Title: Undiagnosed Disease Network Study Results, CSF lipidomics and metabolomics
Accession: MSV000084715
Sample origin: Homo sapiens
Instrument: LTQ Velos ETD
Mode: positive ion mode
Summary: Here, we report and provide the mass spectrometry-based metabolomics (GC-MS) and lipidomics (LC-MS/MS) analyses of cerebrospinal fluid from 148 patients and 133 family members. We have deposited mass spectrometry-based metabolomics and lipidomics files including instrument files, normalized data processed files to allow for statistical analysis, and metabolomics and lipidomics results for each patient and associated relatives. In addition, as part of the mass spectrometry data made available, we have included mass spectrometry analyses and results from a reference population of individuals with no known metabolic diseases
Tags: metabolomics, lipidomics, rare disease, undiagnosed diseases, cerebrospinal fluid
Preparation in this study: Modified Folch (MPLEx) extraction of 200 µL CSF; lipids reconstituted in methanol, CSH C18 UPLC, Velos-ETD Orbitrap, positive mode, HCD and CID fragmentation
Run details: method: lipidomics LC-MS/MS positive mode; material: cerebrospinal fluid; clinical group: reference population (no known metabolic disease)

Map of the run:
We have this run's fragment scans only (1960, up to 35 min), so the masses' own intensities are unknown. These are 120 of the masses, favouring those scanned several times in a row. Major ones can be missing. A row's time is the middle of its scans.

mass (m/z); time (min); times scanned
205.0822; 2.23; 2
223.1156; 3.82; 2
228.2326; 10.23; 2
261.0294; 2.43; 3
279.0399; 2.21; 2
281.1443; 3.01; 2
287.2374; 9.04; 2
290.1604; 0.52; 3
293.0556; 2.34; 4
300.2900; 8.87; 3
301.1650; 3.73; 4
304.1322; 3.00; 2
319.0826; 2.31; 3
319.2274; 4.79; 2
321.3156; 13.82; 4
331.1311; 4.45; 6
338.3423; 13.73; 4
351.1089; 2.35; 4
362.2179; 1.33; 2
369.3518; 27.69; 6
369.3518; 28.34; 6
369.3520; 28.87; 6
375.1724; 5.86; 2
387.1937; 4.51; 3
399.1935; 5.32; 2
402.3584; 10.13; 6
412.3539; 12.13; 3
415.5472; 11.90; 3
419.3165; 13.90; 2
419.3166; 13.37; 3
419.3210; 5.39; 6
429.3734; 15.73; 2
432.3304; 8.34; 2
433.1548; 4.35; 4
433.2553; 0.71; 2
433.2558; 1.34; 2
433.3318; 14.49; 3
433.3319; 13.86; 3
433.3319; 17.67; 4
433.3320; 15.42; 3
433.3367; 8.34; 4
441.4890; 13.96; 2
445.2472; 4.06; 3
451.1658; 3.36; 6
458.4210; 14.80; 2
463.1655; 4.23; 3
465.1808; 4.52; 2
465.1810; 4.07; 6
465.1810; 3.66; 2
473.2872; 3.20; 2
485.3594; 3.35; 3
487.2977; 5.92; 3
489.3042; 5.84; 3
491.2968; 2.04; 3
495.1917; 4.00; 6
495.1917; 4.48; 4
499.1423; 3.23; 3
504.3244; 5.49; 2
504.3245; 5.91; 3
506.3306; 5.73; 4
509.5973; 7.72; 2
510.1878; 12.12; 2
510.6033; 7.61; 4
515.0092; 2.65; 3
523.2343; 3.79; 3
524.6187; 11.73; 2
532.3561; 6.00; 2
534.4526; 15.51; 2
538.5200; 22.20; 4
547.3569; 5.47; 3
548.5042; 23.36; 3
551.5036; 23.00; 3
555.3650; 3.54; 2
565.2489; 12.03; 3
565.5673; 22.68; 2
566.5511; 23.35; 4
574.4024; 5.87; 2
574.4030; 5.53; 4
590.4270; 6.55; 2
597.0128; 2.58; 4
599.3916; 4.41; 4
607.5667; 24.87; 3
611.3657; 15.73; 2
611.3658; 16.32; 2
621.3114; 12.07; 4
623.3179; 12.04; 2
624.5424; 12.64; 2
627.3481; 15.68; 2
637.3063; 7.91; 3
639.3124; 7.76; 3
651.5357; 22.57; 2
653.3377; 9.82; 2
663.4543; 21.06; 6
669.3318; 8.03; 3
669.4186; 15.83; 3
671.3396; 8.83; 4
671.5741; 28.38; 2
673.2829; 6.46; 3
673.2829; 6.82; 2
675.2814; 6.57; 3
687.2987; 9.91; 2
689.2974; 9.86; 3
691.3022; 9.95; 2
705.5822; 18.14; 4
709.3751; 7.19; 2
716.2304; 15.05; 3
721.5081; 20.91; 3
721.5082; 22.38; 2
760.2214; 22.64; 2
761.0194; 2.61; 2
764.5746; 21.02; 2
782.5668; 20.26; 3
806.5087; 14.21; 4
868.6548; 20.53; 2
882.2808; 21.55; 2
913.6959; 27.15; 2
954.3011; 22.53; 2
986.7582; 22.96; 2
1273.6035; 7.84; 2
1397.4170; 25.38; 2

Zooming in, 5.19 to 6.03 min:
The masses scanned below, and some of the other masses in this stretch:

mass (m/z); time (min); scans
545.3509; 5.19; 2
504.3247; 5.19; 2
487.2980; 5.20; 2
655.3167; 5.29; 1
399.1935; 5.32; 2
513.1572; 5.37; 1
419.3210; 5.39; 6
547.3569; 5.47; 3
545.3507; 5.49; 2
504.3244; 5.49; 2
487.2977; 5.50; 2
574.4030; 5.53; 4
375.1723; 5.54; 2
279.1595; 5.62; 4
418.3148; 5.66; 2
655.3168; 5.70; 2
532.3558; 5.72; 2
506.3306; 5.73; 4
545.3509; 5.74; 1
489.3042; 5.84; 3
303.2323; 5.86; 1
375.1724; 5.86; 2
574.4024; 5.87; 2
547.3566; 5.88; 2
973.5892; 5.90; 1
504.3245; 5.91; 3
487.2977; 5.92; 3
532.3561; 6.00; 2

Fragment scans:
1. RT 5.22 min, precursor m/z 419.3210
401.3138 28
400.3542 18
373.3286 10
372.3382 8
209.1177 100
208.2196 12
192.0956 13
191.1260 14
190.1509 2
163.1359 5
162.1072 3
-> Tentative formulas, best first: C23H47O4S+ 0.08. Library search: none.

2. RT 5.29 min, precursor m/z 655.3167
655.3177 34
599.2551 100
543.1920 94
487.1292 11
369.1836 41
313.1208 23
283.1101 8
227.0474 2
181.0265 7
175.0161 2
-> Neutral losses: C4H8 to 599.2551. Tentative formulas, best first: C40H44N2NaO5+ 0.30. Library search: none.

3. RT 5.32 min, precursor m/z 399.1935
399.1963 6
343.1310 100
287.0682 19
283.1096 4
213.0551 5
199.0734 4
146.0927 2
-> Neutral losses: C4H8 to 343.1310. Tentative formulas, best first: C20H32O6P+ 0.47. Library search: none.

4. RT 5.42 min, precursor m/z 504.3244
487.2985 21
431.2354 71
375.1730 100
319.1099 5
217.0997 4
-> Tentative composition C29H47NO4P+. (p = 0.59).
Assigned peaks:
- 319.1099 = C17H20O4P+
- 375.1730 = C21H28O4P+
- 431.2354 = C25H36O4P+ loss of C4H11N
- 487.2985 = C29H44O4P+ loss of NH3
Structure candidates for C29H43O4P [M+NH4]+, most likely first:
- 0.47 CC(C)(C)c1cc2c(c(C(C)(C)C)c1)OP(=O)(O)Oc1c(cc(C(C)(C)C)cc1C(C)(C)C)C2
- 0.53 other

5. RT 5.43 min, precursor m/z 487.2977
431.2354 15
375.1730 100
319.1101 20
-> Tentatively CC(C)(C)c1cc2c(c(C(C)(C)C)c1)OP(=O)(O)Oc1c(cc(C(C)(C)C)cc1C(C)(C)C)C2 (C29H43O4P, [M+H]+). (p = 0.54). Class: Organic phosphoric acids and derivatives.
Assigned peaks:
- 319.1101 = C17H20O4P+
- 375.1730 = C21H28O4P+
- 431.2354 = C25H36O4P+ loss of C4H8
Structure candidates for C29H43O4P [M+H]+, most likely first:
- 0.54 CC(C)(C)c1cc2c(c(C(C)(C)C)c1)OP(=O)(O)Oc1c(cc(C(C)(C)C)cc1C(C)(C)C)C2
- 0.04 CC(C)(C)c1ccc2c(C(C)(C)C)c1Cc1c(C(C)(C)C)ccc(c1C(C)(C)C)OP(=O)(O)O2
- 0.04 COP1(=O)Oc2c(cc(C(C)(C)C)cc2C(C)(C)C)-c2cc(C(C)(C)C)cc(C(C)(C)C)c2O1
- 0.04 CC(C)(C)c1cc2c(c(C(C)(C)C)c1)Cc1c(cc(C(C)(C)C)cc1C(C)(C)C)OP(=O)(O)O2
- 0.34 other

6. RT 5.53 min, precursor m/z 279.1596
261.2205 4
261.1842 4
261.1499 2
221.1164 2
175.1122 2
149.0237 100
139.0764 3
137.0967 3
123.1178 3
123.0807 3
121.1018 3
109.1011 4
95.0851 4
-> Tentatively Dibutyl phthalate, CCCCOC(=O)c1ccccc1C(=O)OCCCC or a related isomer (C16H22O4, [M+H]+). (p = 0.51). Class: Benzene and substituted derivatives.
Assigned peaks:
- 95.0851 = C7H11+
- 149.0237 = C8H5O3+

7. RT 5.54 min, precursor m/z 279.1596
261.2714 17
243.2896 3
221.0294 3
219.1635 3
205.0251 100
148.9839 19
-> Composition C16H23O4+; not identified further. This scan alone may not settle the call. Much of the strong signal is not assigned to this ion.

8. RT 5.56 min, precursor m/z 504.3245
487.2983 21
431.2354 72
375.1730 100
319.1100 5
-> Appears at about the same time as scan 5, and together they fit one molecule, C29H43O4P, as [M+H]+ there and [M+NH4]+ here. Tentatively CC(C)(C)c1cc2c(c(C(C)(C)C)c1)OP(=O)(O)Oc1c(cc(C(C)(C)C)cc1C(C)(C)C)C2 (C29H43O4P, [M+NH4]+). (p = 0.62).
Assigned peaks:
- 319.1100 = C17H20O4P+
- 375.1730 = C21H28O4P+
- 431.2354 = C25H36O4P+ loss of C4H11N
- 487.2983 = C29H44O4P+ loss of NH3
Structure candidates for C29H43O4P [M+NH4]+, most likely first:
- 0.62 CC(C)(C)c1cc2c(c(C(C)(C)C)c1)OP(=O)(O)Oc1c(cc(C(C)(C)C)cc1C(C)(C)C)C2
- 0.38 other

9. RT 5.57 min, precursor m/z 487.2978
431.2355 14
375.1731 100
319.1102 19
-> Tentatively CC(C)(C)c1cc2c(c(C(C)(C)C)c1)OP(=O)(O)Oc1c(cc(C(C)(C)C)cc1C(C)(C)C)C2 (C29H43O4P, [M+H]+). (p = 0.54). Class: Organic phosphoric acids and derivatives.
Assigned peaks:
- 319.1102 = C17H20O4P+
- 375.1731 = C21H28O4P+
- 431.2355 = C25H36O4P+ loss of C4H8
Structure candidates for C29H43O4P [M+H]+, most likely first:
- 0.54 CC(C)(C)c1cc2c(c(C(C)(C)C)c1)OP(=O)(O)Oc1c(cc(C(C)(C)C)cc1C(C)(C)C)C2
- 0.04 CC(C)(C)c1ccc2c(C(C)(C)C)c1Cc1c(C(C)(C)C)ccc(c1C(C)(C)C)OP(=O)(O)O2
- 0.04 COP1(=O)Oc2c(cc(C(C)(C)C)cc2C(C)(C)C)-c2cc(C(C)(C)C)cc(C(C)(C)C)c2O1
- 0.04 CC(C)(C)c1cc2c(c(C(C)(C)C)c1)Cc1c(cc(C(C)(C)C)cc1C(C)(C)C)OP(=O)(O)O2
- 0.34 other

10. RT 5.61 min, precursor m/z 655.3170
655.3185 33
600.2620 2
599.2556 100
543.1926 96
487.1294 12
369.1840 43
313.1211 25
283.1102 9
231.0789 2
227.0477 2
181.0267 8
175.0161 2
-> Neutral losses: C4H8 to 599.2556. Tentative formulas, best first: C40H44N2NaO5+ 0.24. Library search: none.

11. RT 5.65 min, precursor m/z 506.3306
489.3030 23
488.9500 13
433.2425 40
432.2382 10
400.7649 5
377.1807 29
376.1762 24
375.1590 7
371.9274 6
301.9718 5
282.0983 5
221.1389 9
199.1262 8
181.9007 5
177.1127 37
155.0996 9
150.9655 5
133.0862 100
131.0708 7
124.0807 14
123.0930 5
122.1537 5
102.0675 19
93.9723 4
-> Neutral losses: NH3 to 489.3030. Low-mass fragments fit 131.0708 C6H11O3+. Tentative formulas, best first: C25H48NO9+ 0.18. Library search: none.

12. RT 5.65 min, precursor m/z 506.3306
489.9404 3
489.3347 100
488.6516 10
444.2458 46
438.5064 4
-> Tentative composition C29H47NO4P+. What was isolated is the M+2 isotope of that ion.

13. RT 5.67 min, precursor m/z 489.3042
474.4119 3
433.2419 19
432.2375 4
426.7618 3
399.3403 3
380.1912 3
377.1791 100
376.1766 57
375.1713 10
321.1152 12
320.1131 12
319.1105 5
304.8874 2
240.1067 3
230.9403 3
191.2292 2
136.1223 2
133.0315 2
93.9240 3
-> Tentative composition C29H44O4P+. What was isolated is the M+2 isotope of that ion.

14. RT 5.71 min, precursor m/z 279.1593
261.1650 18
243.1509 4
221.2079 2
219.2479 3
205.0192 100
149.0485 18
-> Composition C16H23O4+; not identified further. This scan alone may not settle the call. Much of the strong signal is not assigned to this ion.

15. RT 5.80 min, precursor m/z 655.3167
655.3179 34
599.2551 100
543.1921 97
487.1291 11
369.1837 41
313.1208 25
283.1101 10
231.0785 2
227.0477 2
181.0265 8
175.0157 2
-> Neutral losses: C4H8 to 599.2551. Tentative formulas, best first: C40H44N2NaO5+ 0.30. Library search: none.

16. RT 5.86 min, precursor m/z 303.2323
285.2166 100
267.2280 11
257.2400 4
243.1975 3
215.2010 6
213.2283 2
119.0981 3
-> Composition C20H31O2+; not identified further. This scan alone may not settle the call. Much of the strong signal is not assigned to this ion.

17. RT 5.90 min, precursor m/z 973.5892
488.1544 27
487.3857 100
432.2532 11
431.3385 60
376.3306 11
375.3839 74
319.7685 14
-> Tentative composition C58H87O8P2+. This scan alone may not settle the call.

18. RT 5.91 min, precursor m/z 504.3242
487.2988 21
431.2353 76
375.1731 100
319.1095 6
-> Tentatively CC(C)(C)c1cc2c(c(C(C)(C)C)c1)OP(=O)(O)Oc1c(cc(C(C)(C)C)cc1C(C)(C)C)C2 (C29H43O4P, [M+NH4]+). (p = 0.62).
Assigned peaks:
- 319.1095 = C17H20O4P+
- 375.1731 = C21H28O4P+
- 431.2353 = C25H36O4P+ loss of C4H11N
- 487.2988 = C29H44O4P+ loss of NH3
Structure candidates for C29H43O4P [M+NH4]+, most likely first:
- 0.62 CC(C)(C)c1cc2c(c(C(C)(C)C)c1)OP(=O)(O)Oc1c(cc(C(C)(C)C)cc1C(C)(C)C)C2
- 0.38 other

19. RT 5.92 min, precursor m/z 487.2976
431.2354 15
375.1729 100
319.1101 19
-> Comes out with scan 18, and the two masses fit one molecule, C29H43O4P, as [M+NH4]+ there and [M+H]+ here. Tentatively CC(C)(C)c1cc2c(c(C(C)(C)C)c1)OP(=O)(O)Oc1c(cc(C(C)(C)C)cc1C(C)(C)C)C2 (C29H43O4P, [M+H]+). (p = 0.54). Class: Organic phosphoric acids and derivatives.
Assigned peaks:
- 319.1101 = C17H20O4P+
- 375.1729 = C21H28O4P+
- 431.2354 = C25H36O4P+ loss of C4H8
Structure candidates for C29H43O4P [M+H]+, most likely first:
- 0.54 CC(C)(C)c1cc2c(c(C(C)(C)C)c1)OP(=O)(O)Oc1c(cc(C(C)(C)C)cc1C(C)(C)C)C2
- 0.04 CC(C)(C)c1ccc2c(C(C)(C)C)c1Cc1c(C(C)(C)C)ccc(c1C(C)(C)C)OP(=O)(O)O2
- 0.04 COP1(=O)Oc2c(cc(C(C)(C)C)cc2C(C)(C)C)-c2cc(C(C)(C)C)cc(C(C)(C)C)c2O1
- 0.04 CC(C)(C)c1cc2c(c(C(C)(C)C)c1)Cc1c(cc(C(C)(C)C)cc1C(C)(C)C)OP(=O)(O)O2
- 0.34 other

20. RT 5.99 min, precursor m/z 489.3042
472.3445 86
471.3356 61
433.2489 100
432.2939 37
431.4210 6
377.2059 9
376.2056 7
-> Tentative composition C29H44O4P+. What was isolated is the M+2 isotope of that ion.

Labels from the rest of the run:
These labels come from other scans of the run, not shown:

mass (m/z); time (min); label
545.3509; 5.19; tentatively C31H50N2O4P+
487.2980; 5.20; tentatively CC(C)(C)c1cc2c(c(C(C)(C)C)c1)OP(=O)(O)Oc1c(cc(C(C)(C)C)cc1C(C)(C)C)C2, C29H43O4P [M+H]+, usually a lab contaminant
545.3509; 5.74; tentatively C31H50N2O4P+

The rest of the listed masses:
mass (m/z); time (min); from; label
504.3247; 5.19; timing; probably [M+NH4]+ of the molecule that gives 487.2980 (C29H43O4P), usually a lab contaminant
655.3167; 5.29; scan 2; unlabelled
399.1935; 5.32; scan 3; unlabelled
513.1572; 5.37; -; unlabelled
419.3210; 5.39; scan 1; unlabelled
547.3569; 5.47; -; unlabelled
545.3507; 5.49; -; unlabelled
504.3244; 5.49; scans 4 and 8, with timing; probably [M+NH4]+ of the molecule that gives 487.2977 (C29H43O4P), usually a lab contaminant
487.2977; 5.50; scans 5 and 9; tentatively CC(C)(C)c1cc2c(c(C(C)(C)C)c1)OP(=O)(O)Oc1c(cc(C(C)(C)C)cc1C(C)(C)C)C2, C29H43O4P [M+H]+, usually a lab contaminant
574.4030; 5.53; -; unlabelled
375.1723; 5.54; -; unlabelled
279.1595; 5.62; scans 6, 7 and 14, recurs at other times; tentatively Dibutyl phthalate or an isomer, C16H22O4 [M+H]+, usually a lab contaminant (perhaps background, or a peak's tail)
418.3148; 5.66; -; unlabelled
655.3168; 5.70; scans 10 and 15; unlabelled
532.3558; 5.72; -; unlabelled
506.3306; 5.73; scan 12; perhaps an isotope peak of C29H47NO4P+
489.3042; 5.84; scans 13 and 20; perhaps an isotope peak of C29H44O4P+
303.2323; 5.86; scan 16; probably C20H31O2+ (the spectrum may be mixed)
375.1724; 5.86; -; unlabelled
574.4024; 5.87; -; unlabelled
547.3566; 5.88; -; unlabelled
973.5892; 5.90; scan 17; tentatively C58H87O8P2+
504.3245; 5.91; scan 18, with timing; probably [M+NH4]+ of the molecule that gives 487.2977 (C29H43O4P), usually a lab contaminant
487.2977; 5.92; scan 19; tentatively CC(C)(C)c1cc2c(c(C(C)(C)C)c1)OP(=O)(O)Oc1c(cc(C(C)(C)C)cc1C(C)(C)C)C2, C29H43O4P [M+H]+, usually a lab contaminant
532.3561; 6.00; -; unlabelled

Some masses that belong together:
- At 5.20 min, 2 masses probably come from one molecule, tentatively CC(C)(C)c1cc2c(c(C(C)(C)C)c1)OP(=O)(O)Oc1c(cc(C(C)(C)C)cc1C(C)(C)C)C2 (C29H43O4P), usually a lab contaminant: 487.2980 [M+H]+ and 504.3247 [M+NH4]+.
- At 5.50 min, 2 masses probably come from one molecule, tentatively CC(C)(C)c1cc2c(c(C(C)(C)C)c1)OP(=O)(O)Oc1c(cc(C(C)(C)C)cc1C(C)(C)C)C2 (C29H43O4P), usually a lab contaminant: 487.2977 [M+H]+ and 504.3244 [M+NH4]+.
- At 5.92 min, 2 masses probably come from one molecule, tentatively CC(C)(C)c1cc2c(c(C(C)(C)C)c1)OP(=O)(O)Oc1c(cc(C(C)(C)C)cc1C(C)(C)C)C2 (C29H43O4P), usually a lab contaminant: 487.2977 [M+H]+ and 504.3245 [M+NH4]+.